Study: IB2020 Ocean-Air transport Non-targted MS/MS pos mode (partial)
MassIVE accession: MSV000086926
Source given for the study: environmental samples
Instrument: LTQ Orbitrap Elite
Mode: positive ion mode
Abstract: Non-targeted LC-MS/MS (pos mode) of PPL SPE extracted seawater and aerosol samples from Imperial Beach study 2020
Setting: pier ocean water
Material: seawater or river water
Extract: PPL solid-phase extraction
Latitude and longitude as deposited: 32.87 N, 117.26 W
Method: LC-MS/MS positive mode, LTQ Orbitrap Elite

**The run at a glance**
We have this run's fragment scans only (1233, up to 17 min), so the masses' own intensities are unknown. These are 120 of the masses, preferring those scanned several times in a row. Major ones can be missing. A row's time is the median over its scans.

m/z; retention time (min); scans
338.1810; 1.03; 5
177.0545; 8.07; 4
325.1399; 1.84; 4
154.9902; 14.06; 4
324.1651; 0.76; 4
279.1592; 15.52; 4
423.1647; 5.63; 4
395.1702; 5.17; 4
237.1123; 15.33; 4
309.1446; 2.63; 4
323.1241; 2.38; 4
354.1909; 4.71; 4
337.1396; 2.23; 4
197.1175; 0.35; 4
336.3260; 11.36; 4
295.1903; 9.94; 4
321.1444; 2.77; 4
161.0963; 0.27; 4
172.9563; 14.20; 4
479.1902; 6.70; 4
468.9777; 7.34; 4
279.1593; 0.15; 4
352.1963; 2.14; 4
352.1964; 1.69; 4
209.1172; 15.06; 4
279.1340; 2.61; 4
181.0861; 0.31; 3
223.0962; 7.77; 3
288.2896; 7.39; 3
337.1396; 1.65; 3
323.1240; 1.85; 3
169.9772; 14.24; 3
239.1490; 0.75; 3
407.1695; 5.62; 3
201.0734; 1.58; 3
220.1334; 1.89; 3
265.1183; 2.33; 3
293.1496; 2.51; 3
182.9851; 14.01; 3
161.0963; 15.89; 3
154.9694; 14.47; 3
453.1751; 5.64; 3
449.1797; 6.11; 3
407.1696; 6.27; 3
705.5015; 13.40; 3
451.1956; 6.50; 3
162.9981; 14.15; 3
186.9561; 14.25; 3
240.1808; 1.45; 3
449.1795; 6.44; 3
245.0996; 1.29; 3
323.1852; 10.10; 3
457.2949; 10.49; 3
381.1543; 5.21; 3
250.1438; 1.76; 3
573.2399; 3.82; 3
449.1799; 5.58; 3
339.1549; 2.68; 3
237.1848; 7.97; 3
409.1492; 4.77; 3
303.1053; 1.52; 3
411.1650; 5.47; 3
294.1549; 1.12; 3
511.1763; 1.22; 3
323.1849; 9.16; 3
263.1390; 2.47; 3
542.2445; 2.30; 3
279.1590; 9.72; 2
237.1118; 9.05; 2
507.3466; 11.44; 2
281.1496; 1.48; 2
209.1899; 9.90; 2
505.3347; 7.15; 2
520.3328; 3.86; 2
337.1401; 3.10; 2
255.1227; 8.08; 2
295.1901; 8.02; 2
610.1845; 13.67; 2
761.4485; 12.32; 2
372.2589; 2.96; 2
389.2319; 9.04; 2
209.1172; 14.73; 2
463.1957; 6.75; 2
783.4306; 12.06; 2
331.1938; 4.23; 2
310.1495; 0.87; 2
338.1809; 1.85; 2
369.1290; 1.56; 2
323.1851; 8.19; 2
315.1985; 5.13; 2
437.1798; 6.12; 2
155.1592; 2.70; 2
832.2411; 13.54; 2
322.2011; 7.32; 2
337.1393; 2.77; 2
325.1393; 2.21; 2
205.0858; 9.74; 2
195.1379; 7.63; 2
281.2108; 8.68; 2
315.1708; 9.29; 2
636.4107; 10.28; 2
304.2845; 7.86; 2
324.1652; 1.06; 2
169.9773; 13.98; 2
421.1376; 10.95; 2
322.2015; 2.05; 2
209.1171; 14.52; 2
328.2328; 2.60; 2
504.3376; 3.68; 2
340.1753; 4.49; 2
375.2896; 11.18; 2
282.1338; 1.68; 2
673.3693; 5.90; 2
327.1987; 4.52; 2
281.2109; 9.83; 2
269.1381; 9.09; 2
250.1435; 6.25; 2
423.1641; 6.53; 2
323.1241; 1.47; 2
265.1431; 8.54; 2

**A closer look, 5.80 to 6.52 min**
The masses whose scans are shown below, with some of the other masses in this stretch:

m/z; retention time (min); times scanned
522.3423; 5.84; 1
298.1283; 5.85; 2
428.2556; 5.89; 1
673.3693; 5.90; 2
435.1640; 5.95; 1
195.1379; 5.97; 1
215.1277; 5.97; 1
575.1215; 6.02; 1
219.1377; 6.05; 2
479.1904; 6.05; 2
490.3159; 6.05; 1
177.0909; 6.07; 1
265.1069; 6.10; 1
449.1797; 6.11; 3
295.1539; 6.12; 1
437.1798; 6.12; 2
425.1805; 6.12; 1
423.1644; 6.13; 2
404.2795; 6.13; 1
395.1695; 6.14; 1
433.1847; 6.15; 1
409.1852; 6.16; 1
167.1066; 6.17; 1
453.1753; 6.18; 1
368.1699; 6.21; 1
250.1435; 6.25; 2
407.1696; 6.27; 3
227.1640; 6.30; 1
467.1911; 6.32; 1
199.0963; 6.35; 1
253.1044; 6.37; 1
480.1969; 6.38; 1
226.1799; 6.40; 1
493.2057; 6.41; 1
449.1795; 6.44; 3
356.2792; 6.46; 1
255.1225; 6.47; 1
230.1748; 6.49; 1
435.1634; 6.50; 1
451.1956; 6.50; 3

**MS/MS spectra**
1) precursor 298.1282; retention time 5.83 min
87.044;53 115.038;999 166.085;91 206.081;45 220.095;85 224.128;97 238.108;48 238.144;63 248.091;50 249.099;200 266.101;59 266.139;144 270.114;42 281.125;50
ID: Ion formula C14H20NO6+; adduct and structure open.
Peak formulas, by exact mass: 266.101: C13H16NO5+ loss of CH4O; 249.099: C13H15NO4+•; 248.091: C13H14NO4+; 224.128: C12H18NO3+ loss of C2H2O3; 220.095: C12H14NO3+ loss of C2H6O3; 206.081: C11H12NO3+ loss of C3H8O3; 166.085: C9H12NO2+; 115.038: C5H7O3+; 87.044: C4H7O2+

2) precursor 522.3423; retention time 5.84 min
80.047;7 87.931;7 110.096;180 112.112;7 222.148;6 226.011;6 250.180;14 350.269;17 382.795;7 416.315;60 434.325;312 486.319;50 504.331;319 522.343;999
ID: Tentative composition C29H48NO7+.
Peak formulas, by exact mass: 522.343: C29H48NO7+ precursor; 504.331: C29H46NO6+ loss of H2O; 486.319: C29H44NO5+ loss of 2 H2O; 434.325: C26H44NO4+ loss of C3H4O3; 416.315: C26H42NO3+; 250.180: C15H24NO2+; 110.096: C7H12N+

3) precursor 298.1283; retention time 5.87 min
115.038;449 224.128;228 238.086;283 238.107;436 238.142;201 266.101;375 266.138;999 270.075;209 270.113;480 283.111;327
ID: Ion formula C14H20NO6+; adduct and structure open. A better scan would help confirm this.

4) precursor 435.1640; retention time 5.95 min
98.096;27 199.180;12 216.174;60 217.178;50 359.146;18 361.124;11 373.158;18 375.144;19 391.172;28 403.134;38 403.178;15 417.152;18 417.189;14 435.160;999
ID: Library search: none. Formula: undetermined. Mass differences fit H2O to 417.152, CO2 to 391.172. Fragments with one fitting formula: 98.096 C6H12N+.

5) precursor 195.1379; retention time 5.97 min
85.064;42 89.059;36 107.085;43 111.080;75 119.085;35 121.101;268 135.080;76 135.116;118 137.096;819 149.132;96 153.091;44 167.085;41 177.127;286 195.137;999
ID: Ion formula C12H19O2+; adduct and structure open.
Peak formulas, by exact mass: 195.137: C12H19O2+ precursor; 177.127: C12H17O+ loss of H2O; 153.091: C9H13O2+ loss of C3H6; 149.132: C11H17+ loss of CH2O2; 137.096: C9H13O+ loss of C3H6O; 135.116: C10H15+ loss of C2H4O2; 135.080: C9H11O+ loss of C3H8O; 121.101: C9H13+ loss of C3H6O2; 119.085: C9H11+ loss of C3H8O2; 111.080: C7H11O+ loss of C5H8O; 107.085: C8H11+ loss of C4H8O2; 85.064: C5H9O+

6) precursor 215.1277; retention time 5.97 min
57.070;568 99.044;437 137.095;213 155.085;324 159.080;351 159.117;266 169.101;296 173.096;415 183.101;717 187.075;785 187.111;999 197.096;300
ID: Tentative composition C11H19O4+.

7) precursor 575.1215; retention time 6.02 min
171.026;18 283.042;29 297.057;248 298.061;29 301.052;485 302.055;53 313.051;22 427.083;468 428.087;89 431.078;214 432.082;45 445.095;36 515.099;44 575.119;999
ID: C21H28NaO17+; most likely C21H28O17 as [M+Na]+. No structure assigned.
Peak formulas, by exact mass: 575.119: C21H28NaO17+ precursor; 515.099: C19H24NaO15+ loss of C2H4O2; 445.095: C16H22NaO13+; 431.078: C15H20NaO13+; 427.083: C16H20NaO12+; 301.052: C10H14NaO9+; 297.057: C11H14NaO8+; 283.042: C10H12NaO8+

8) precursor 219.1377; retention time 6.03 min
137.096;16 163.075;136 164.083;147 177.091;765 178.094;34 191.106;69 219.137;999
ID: Ion formula C14H19O2+; adduct and structure open.
Peak formulas, by exact mass: 219.137: C14H19O2+ precursor; 191.106: C12H15O2+ loss of C2H4; 177.091: C11H13O2+ loss of C3H6; 164.083: C10H12O2+•; 163.075: C10H11O2+ loss of C4H8

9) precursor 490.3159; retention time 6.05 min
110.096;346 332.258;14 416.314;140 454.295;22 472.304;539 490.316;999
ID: Ion formula C28H44NO6+; adduct and structure open.
Peak formulas, by exact mass: 490.316: C28H44NO6+ precursor; 472.304: C28H42NO5+ loss of H2O; 416.314: C26H42NO3+ loss of C2H2O3; 110.096: C7H12N+
Structure candidates for C28H43NO6 [M+H]+, most likely first: Borrelidin, CC1CC(C)CC(C)C(O)C(C#N)=CC=CCC(C2CCCC2C(=O)O)OC(=O)CC(O)C(C)C1 14%; not listed 86%

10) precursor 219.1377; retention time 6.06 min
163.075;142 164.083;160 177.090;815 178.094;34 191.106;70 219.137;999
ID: Ion formula C14H19O2+; adduct and structure open.
Peak formulas, by exact mass: 219.137: C14H19O2+ precursor; 191.106: C12H15O2+ loss of C2H4; 177.090: C11H13O2+ loss of C3H6; 164.083: C10H12O2+•; 163.075: C10H11O2+ loss of C4H8

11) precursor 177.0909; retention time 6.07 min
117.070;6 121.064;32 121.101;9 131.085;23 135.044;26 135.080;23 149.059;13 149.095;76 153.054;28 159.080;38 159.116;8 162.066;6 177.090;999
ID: Ion formula C11H13O2+; adduct and structure open.
Peak formulas, by exact mass: 177.090: C11H13O2+ precursor; 159.080: C11H11O+ loss of H2O; 149.095: C10H13O+ loss of CO; 149.059: C9H9O2+ loss of C2H4; 135.080: C9H11O+ loss of C2H2O; 135.044: C8H7O2+ loss of C3H6; 131.085: C10H11+ loss of CH2O2; 121.101: C9H13+ loss of C2O2; 121.064: C8H9O+ loss of C3H4O; 117.070: C9H9+ loss of C2H4O2

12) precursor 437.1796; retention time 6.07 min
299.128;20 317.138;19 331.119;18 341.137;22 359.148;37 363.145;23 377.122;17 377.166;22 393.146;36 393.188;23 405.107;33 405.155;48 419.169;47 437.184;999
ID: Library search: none. Formula: undetermined. Mass differences fit CO2 to 393.188.

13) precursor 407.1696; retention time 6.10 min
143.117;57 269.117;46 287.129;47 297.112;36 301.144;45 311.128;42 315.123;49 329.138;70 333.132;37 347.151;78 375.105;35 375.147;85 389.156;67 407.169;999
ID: C21H27O8+; most likely C21H26O8 as [M+H]+. No structure assigned.

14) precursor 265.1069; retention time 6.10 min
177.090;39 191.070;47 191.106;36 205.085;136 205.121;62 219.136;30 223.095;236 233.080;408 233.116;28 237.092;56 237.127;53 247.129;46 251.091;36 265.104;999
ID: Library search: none. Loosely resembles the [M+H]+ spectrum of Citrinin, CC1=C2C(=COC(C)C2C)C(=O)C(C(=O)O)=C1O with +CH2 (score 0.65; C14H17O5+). Ranked ion formulas (unconfirmed): C14H17O5+ 0.89. Assuming C14H17O5+: fragment formulas: 251.091 C13H15O5+, 233.080 C13H13O4+, 223.095 C12H15O4+, 205.085 C12H13O3+, 191.106 C12H15O2+, 191.070 C11H11O3+, 177.090 C11H13O2+. Mass differences fit CH4O to 233.080, C2H2O to 223.095, C2H4O2 to 205.085.

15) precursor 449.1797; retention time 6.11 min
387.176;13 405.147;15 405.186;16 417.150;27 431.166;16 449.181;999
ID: Tentative composition C23H29O9+. A better scan would help confirm this.

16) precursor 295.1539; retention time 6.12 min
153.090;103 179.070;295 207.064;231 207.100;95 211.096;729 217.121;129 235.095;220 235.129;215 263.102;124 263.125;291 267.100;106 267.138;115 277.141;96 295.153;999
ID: C16H23O5+; most likely C16H22O5 as [M+H]+. No structure assigned.
Peak formulas, by exact mass: 295.153: C16H23O5+ precursor; 235.095: C13H15O4+ loss of C3H8O; 217.121: C14H17O2+ loss of C2H6O3; 211.096: C11H15O4+ loss of C5H8O; 207.100: C12H15O3+ loss of C4H8O2; 207.064: C11H11O4+ loss of C5H12O; 179.070: C10H11O3+; 153.090: C9H13O2+

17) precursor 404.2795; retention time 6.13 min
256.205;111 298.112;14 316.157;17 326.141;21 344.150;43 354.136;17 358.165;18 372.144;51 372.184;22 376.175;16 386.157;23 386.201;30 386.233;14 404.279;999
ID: Tentative composition C24H38NO4+. This ion alone may not settle the call.

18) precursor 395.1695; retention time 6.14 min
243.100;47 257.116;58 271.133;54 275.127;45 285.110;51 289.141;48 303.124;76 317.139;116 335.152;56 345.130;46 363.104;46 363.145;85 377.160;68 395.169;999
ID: Ion formula C20H27O8+; adduct and structure open. A better scan would help confirm this.

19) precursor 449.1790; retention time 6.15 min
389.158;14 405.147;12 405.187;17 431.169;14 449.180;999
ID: Tentative composition C23H29O9+. A better scan would help confirm this.

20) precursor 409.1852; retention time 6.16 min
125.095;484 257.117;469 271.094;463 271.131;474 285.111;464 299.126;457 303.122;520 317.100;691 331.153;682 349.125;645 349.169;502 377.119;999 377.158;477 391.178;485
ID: C21H29O8+; most likely C21H28O8 as [M+H]+. No structure assigned.

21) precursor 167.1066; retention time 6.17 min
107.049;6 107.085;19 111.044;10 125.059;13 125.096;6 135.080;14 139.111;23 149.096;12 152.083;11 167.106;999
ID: C10H15O2+; most likely C10H14O2 as [M+H]+. No structure assigned.
Peak formulas, by exact mass: 167.106: C10H15O2+ precursor; 152.083: C9H12O2+•; 149.096: C10H13O+ loss of H2O; 139.111: C9H15O+ loss of CO; 135.080: C9H11O+ loss of CH4O; 125.096: C8H13O+ loss of C2H2O; 125.059: C7H9O2+ loss of C3H6; 111.044: C6H7O2+ loss of C4H8; 107.085: C8H11+ loss of C2H4O2; 107.049: C7H7O+ loss of C3H8O
Structure candidates for C10H14O2 [M+H]+, most likely first: Camphorquinone, CC12CCC(C(=O)C1=O)C2(C)C 13%; not listed 87%

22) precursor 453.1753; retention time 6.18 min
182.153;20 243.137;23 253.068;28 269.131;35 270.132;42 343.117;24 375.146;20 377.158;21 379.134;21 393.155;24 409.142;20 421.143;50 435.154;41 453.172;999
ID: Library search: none. Formula: undetermined.

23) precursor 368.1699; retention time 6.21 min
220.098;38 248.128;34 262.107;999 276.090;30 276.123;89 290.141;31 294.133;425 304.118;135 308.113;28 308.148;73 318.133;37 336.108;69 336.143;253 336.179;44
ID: Ion formula C18H26NO7+; adduct and structure open.
Peak formulas, by exact mass: 336.143: C17H22NO6+ loss of CH4O; 308.148: C16H22NO5+ loss of C2H4O2; 294.133: C15H20NO5+ loss of C3H6O2; 276.123: C15H18NO4+ loss of C3H8O3; 262.107: C14H16NO4+

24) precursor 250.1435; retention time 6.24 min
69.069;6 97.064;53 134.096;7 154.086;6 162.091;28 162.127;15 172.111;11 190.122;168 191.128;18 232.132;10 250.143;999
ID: Ion formula C14H20NO3+; adduct and structure open.
Peak formulas, by exact mass: 250.143: C14H20NO3+ precursor; 232.132: C14H18NO2+ loss of H2O; 190.122: C12H16NO+ loss of C2H4O2; 172.111: C12H14N+ loss of C2H6O3; 162.127: C11H16N+ loss of C3H4O3; 162.091: C10H12NO+ loss of C4H8O2; 134.096: C9H12N+; 97.064: C6H9O+

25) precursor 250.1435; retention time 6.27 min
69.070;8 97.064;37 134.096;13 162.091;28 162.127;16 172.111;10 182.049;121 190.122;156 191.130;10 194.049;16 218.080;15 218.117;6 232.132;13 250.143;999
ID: Ion formula C14H20NO3+; adduct and structure open.
Peak formulas, by exact mass: 250.143: C14H20NO3+ precursor; 232.132: C14H18NO2+ loss of H2O; 190.122: C12H16NO+ loss of C2H4O2; 172.111: C12H14N+ loss of C2H6O3; 162.127: C11H16N+ loss of C3H4O3; 162.091: C10H12NO+ loss of C4H8O2; 134.096: C9H12N+; 97.064: C6H9O+; 69.070: C5H9+

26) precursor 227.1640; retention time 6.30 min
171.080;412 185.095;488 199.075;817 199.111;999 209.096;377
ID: Tentative composition C13H23O3+. A better scan would help confirm this.

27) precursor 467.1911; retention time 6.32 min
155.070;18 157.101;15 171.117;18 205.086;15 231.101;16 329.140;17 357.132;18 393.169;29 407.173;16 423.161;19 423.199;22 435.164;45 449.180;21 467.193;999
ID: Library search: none. Formula: undetermined. Mass differences fit H2O to 449.180, CH4O to 435.164, CO2 to 423.199. Fragments with one fitting formula: 157.101 C12H13+, 155.070 C8H11O3+.

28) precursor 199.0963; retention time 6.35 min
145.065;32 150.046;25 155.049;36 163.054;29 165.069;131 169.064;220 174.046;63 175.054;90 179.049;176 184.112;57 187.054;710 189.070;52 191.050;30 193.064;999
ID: Tentative composition C10H15O4+. Possibly formed in the source.

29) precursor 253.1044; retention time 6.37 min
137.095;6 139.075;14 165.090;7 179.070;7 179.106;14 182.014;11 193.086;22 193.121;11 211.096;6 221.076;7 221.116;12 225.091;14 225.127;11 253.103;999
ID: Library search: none. Formula: undetermined. Mass differences fit CH4O to 221.076. Fragments with one fitting formula: 139.075 C8H11O2+, 137.095 C9H13O+.

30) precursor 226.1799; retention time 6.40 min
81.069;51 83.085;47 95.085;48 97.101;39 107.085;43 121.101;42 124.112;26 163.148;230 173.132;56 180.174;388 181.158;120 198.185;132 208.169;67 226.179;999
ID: Ion formula C13H24NO2+; adduct and structure open.
Peak formulas, by exact mass: 226.179: C13H24NO2+ precursor; 208.169: C13H22NO+ loss of H2O; 198.185: C12H24NO+ loss of CO; 181.158: C12H21O+ loss of CH3NO; 180.174: C12H22N+ loss of CH2O2; 173.132: C13H17+ loss of 2 H2O + NH3; 163.148: C12H19+ loss of CH5NO2; 124.112: C8H14N+; 121.101: C9H13+; 107.085: C8H11+; 97.101: C7H13+; 95.085: C7H11+; 83.085: C6H11+; 81.069: C6H9+

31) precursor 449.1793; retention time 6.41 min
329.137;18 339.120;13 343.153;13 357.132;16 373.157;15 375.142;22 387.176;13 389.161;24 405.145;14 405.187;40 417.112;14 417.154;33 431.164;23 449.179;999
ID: Tentative composition C23H29O9+. A better scan would help confirm this.

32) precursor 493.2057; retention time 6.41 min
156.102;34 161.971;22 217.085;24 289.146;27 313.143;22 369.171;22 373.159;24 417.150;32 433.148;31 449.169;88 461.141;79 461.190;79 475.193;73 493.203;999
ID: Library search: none. Formula: undetermined. Mass differences fit H2O to 475.193. Fragments with one fitting formula: 156.102 C8H14NO2+.

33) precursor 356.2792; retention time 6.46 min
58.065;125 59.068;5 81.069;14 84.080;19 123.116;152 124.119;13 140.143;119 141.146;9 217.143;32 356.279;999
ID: Ion formula C20H38NO4+; adduct and structure open. Likely class: Fatty Acyls.
Peak formulas, by exact mass: 356.279: C20H38NO4+ precursor; 217.143: C11H21O4+; 140.143: C9H18N+; 123.116: C9H15+; 84.080: C5H10N+; 81.069: C6H9+; 58.065: C3H8N+

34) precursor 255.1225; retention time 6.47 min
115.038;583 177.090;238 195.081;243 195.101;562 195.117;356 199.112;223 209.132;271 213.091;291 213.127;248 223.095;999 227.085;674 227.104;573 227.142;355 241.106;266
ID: Tentative composition C13H19O5+.

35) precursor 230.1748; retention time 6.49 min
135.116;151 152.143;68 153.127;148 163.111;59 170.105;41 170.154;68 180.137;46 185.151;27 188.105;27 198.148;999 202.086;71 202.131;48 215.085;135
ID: C12H24NO3+; most likely C12H23NO3 as [M+H]+. No structure assigned. Likely class: Fatty Acyls.
Peak formulas, by exact mass: 198.148: C11H20NO2+ loss of CH4O; 180.137: C11H18NO+; 170.154: C10H20NO+ loss of C2H4O2; 163.111: C11H15O+; 153.127: C10H17O+ loss of C2H7NO2; 152.143: C10H18N+ loss of C2H6O3; 135.116: C10H15+

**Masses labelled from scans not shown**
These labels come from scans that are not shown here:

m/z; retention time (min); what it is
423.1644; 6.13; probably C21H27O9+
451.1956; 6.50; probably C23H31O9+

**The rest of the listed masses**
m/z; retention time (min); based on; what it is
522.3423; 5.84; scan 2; tentatively C29H48NO7+
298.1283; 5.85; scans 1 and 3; C14H20NO6+
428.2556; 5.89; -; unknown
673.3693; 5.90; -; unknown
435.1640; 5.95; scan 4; unknown
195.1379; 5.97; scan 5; C12H19O2+
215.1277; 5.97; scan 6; tentatively C11H19O4+
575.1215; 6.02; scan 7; probably C21H28O17 [M+Na]+
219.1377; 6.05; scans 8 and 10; C14H19O2+
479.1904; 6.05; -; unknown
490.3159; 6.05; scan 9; C28H44NO6+
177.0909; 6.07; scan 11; C11H13O2+
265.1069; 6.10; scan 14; unknown
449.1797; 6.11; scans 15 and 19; tentatively C23H29O9+
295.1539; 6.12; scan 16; probably C16H22O5 [M+H]+
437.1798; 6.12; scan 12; unknown
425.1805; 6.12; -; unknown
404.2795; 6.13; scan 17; tentatively C24H38NO4+
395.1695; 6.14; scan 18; probably C20H27O8+
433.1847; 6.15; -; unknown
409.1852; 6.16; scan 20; probably C21H28O8 [M+H]+
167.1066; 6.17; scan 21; probably C10H14O2 [M+H]+
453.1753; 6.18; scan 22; unknown
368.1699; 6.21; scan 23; C18H26NO7+
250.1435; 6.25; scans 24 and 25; C14H20NO3+
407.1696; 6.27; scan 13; probably C21H26O8 [M+H]+
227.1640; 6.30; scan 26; tentatively C13H23O3+
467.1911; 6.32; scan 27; unknown
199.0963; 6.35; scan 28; tentatively C10H15O4+
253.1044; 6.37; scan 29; unknown
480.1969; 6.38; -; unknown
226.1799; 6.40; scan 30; C13H24NO2+
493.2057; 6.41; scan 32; unknown
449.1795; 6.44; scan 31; tentatively C23H29O9+
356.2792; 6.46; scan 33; C20H38NO4+
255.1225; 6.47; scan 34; tentatively C13H19O5+
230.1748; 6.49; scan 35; probably C12H23NO3 [M+H]+
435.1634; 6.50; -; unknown